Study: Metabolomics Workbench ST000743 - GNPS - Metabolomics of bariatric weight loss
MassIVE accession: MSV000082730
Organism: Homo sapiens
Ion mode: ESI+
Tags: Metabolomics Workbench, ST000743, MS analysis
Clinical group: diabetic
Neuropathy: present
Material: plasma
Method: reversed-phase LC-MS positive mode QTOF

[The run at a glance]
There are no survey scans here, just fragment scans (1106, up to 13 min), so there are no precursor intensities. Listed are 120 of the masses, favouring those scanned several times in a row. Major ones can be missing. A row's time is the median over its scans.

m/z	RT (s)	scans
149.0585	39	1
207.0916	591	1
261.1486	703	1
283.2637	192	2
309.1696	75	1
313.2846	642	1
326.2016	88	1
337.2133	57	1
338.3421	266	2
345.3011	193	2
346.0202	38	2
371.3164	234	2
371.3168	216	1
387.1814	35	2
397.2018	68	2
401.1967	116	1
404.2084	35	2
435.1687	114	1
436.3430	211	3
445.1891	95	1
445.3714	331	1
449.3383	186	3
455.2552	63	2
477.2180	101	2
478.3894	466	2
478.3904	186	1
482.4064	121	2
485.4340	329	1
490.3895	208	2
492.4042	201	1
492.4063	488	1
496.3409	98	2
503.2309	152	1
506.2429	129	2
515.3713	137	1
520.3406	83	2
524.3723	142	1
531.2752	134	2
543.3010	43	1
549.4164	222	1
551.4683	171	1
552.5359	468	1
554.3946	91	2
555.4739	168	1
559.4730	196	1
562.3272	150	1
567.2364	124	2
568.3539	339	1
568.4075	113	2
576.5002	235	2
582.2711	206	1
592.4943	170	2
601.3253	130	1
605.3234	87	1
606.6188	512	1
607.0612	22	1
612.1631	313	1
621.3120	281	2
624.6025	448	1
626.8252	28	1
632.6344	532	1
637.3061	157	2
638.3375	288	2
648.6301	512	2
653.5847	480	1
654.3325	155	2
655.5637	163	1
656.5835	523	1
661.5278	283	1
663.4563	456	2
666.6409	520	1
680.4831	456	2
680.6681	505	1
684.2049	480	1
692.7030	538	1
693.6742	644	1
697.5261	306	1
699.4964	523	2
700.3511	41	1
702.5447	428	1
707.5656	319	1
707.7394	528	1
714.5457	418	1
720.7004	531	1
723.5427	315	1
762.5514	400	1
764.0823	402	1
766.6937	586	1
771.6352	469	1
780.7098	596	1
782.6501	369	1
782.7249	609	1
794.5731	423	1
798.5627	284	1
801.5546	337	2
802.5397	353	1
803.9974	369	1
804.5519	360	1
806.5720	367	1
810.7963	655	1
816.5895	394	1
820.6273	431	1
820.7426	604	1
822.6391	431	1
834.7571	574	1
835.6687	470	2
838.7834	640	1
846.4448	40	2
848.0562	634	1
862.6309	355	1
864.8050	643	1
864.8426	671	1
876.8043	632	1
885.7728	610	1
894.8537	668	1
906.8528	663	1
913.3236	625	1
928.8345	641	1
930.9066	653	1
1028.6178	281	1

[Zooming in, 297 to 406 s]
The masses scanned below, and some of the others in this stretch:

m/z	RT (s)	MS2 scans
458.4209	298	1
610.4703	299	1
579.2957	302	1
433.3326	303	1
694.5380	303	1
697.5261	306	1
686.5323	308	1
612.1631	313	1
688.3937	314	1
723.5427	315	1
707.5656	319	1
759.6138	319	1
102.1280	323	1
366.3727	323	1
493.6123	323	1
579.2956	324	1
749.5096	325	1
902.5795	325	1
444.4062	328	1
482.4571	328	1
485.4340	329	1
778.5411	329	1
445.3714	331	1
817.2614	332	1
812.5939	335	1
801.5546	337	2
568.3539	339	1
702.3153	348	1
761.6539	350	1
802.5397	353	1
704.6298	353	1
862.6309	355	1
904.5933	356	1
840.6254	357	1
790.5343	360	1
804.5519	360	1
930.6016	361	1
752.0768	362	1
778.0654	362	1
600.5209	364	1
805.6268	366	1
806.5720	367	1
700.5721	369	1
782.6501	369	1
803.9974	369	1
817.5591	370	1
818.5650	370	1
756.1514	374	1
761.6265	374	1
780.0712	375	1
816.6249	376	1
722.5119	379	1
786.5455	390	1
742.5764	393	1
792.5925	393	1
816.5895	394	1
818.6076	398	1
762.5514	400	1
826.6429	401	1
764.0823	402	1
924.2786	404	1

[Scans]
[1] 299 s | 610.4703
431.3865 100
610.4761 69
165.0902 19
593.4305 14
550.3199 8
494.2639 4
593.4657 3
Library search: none. Candidate ion formulas, none certain: C35H64NO7+, score 0.34.

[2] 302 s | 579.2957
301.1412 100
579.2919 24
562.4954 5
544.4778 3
Ion formula probably C32H44NaO8+. A better scan would help confirm this.

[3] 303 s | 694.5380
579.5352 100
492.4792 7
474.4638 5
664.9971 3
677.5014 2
The ion is C37H77NO8P+.

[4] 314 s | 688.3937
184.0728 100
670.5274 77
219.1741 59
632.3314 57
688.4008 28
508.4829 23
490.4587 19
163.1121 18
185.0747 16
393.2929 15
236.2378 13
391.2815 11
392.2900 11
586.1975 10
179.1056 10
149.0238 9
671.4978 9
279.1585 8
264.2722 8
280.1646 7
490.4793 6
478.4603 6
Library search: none. No formula scored well. Neutral losses: C4H8 to 632.3314. Small ions: 163.1121 C11H15O+.

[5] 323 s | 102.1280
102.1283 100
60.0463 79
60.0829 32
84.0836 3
Ion formula probably C6H16N+.

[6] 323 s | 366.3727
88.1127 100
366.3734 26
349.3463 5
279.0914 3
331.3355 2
[M+H]+ of C24H47NO; a weak lead is N-pentylnonadec-9-enamide, CCCCCCCCCC=CCCCCCCCC(=O)NCCCCC or something close to it.
Peak assignments:
  88.1127 C5H14N+
  349.3463 C24H45O+ loss of NH3
  366.3734 precursor
Chance of each structure for C24H47NO [M+H]+:
  N-pentylnonadec-9-enamide, CCCCCCCCCC=CCCCCCCCC(=O)NCCCCC (0.16)
  not listed (0.84)

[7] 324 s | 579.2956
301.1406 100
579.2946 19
Ion formula probably C32H44NaO8+.
Peak assignments:
  301.1406 C16H22NaO4+
  579.2946 precursor

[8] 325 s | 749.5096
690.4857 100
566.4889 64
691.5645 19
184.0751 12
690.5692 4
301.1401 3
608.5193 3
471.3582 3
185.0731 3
Tentatively the lipid PS 32:2 (C38H70NO10P, [M+NH4]+).
Peak assignments:
  184.0751 C12H10NO+
  566.4889 C31H69NO5P+

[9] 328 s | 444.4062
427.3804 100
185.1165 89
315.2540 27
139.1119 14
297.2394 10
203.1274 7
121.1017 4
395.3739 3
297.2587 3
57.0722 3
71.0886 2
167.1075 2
C26H54NO4+; most likely C26H50O4 as [M+NH4]+. No structure assigned. Likely class: Fatty Acyls.
Peak assignments:
  121.1017 C9H13+
  139.1119 C9H15O+
  185.1165 C10H17O3+
  203.1274 C10H19O4+
  315.2540 C18H35O4+

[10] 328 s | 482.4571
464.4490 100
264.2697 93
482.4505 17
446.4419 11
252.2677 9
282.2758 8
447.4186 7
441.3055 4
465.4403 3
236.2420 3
The ion is C30H60NO3+. A better scan would help confirm this.

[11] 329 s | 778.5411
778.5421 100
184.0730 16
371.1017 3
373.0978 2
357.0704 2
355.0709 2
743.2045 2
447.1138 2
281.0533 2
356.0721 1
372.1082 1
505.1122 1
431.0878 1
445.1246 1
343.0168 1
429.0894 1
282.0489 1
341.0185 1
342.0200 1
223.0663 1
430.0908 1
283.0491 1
phosphatidylcholine; PC 36:6; C44H76NO8P; [M+H]+. Sum composition; the individual chains are not resolved.
Peak assignments:
  184.0730 C5H15NO4P+
  355.0709 C19H16O5P+
  371.1017 C20H20O5P+
  778.5421 precursor

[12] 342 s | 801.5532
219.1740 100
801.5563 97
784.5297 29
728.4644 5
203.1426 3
[M+NH4]+ of C48H69N3O6; best candidate, uncertain: Irganox 3114, CC(C)(C)c1cc(Cn2c(=O)n(Cc3cc(C(C)(C)C)c(O)c(C(C)(C)C)c3)c(=O)n(Cc3cc(C(C)(C)C)c(O)c(C(C)(C)C)c3)c2=O)cc(C(C)(C)C)c1O.
Peak assignments:
  219.1740 C15H23O+
  728.4644 C44H62N3O6+ loss of C4H11N
  784.5297 C48H70N3O6+ loss of NH3
  801.5563 precursor
Chance of each structure for C48H69N3O6 [M+NH4]+:
  Irganox 3114, CC(C)(C)c1cc(Cn2c(=O)n(Cc3cc(C(C)(C)C)c(O)c(C(C)(C)C)c3)c(=O)n(Cc3cc(C(C)(C)C)c(O)c(C(C)(C)C)c3)c2=O)cc(C(C)(C)C)c1O (0.66)
  not listed (0.34)

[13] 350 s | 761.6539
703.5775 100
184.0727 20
Probably SM 38:0;O2, C43H89N2O6P, as [M+H]+.
Peak assignments:
  184.0727 C5H15NO4P+
  703.5775 C39H80N2O6P+ loss of C4H10

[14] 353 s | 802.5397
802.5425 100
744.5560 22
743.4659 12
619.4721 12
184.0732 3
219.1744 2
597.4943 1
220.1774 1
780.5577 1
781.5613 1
Ion formula probably C46H77NO8P+.
Peak assignments:
  184.0732 C5H15NO4P+
  219.1744 C15H23O+
  743.4659 C43H68O8P+ loss of C3H9N
  802.5425 precursor

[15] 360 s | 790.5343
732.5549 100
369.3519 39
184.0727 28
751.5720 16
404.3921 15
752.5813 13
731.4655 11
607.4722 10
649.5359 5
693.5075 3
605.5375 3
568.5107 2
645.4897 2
Ion formula probably C43H78NNaO8P+. A better scan would help confirm this.

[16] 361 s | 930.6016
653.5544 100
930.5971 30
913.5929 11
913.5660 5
Ion formula probably C49H87NO13P+. The selected precursor is its M+2 isotope peak.

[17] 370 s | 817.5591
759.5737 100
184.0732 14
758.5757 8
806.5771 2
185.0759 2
Ion formula probably C45H80NNaO8P+. The selected precursor is its M+1 isotope peak.

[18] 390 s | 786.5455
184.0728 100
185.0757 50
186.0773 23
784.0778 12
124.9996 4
Ion formula probably C42H78N2O9P+. The selected precursor is its M+1 isotope peak.

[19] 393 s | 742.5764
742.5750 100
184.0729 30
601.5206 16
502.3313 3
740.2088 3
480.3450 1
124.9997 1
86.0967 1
Lipid: PC O-34:3 (C42H80NO7P, [M+H]+). Only the total of carbons and double bonds is known.
Peak assignments:
  124.9997 C2H6O4P+
  184.0729 C5H15NO4P+
  480.3450 C24H51NO6P+
  502.3313 C26H49NO6P+
  601.5206 C39H69O4+
  742.5750 precursor

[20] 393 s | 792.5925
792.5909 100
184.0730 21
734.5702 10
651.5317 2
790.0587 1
C46H83NO7P+; most likely C46H82NO7P as [M+H]+. No structure assigned.
Peak assignments:
  184.0730 C5H15NO4P+
  792.5909 precursor

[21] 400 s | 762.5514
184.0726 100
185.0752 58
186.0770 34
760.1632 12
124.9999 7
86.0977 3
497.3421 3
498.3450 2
Ion formula probably C44H77NO7P+.
Peak assignments:
  124.9999 C2H6O4P+
  184.0726 C5H15NO4P+
  186.0770 C8H12NO4+

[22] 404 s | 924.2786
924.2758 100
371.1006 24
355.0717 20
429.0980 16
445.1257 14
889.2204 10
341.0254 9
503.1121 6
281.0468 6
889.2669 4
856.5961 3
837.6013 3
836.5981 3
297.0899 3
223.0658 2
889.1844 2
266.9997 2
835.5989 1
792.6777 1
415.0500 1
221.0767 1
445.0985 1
Likely siloxane background ion.

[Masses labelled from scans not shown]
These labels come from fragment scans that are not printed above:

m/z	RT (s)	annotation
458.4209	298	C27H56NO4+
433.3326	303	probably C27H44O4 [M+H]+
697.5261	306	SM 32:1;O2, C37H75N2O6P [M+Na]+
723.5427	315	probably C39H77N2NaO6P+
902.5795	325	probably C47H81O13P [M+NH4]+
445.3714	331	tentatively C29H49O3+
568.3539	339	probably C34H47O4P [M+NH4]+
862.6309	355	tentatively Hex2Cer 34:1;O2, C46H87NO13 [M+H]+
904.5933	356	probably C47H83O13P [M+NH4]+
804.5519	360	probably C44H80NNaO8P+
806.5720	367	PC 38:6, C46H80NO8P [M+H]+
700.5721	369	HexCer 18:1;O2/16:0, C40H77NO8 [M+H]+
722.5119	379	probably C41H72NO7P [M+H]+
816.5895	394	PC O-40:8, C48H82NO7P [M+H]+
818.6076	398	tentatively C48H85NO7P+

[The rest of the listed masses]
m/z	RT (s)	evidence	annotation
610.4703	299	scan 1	unassigned
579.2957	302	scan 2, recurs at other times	tentatively C32H44NaO8+ (perhaps background, or a peak's tail)
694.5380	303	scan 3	probably C37H77NO8P+
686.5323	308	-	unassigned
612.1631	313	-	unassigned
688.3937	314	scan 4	unassigned
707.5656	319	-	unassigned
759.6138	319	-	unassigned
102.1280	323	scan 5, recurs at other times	tentatively C6H16N+ (perhaps background, or a peak's tail)
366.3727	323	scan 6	tentatively N-pentylnonadec-9-enamide or an isomer, C24H47NO [M+H]+
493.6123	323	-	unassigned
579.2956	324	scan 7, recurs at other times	tentatively C32H44NaO8+ (perhaps background, or a peak's tail)
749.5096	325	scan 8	tentatively PS 32:2, C38H70NO10P [M+NH4]+
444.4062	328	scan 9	probably C26H50O4 [M+NH4]+
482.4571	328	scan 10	probably C30H60NO3+
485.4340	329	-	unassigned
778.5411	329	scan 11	PC 36:6, C44H76NO8P [M+H]+
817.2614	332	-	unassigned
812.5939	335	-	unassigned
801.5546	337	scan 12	tentatively Irganox 3114, C48H69N3O6 [M+NH4]+, usually a lab contaminant
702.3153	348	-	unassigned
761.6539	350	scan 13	likely SM 38:0;O2, C43H89N2O6P [M+H]+
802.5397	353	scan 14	tentatively C46H77NO8P+
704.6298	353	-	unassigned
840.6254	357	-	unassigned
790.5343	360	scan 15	tentatively C43H78NNaO8P+
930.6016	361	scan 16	perhaps an isotope peak of C49H87NO13P+
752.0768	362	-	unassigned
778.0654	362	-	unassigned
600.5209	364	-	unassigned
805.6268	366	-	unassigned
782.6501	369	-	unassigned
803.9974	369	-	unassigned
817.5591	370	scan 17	perhaps an isotope peak of C45H80NNaO8P+
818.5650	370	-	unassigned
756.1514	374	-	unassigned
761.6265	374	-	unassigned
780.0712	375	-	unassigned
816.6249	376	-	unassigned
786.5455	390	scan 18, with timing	probably [M+2Na-H]+ of the molecule that gives 742.5764 (PC O-34:3)
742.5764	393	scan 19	PC O-34:3, C42H80NO7P [M+H]+
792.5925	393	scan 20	probably C46H82NO7P [M+H]+
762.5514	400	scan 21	tentatively C44H77NO7P+
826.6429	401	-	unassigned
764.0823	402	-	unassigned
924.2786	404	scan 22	probably a siloxane background ion

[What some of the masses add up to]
- At 393 s, 2 masses probably come from one molecule, PC O-34:3 (C42H80NO7P): 742.5764 [M+H]+ and 786.5455 [M+2Na-H]+.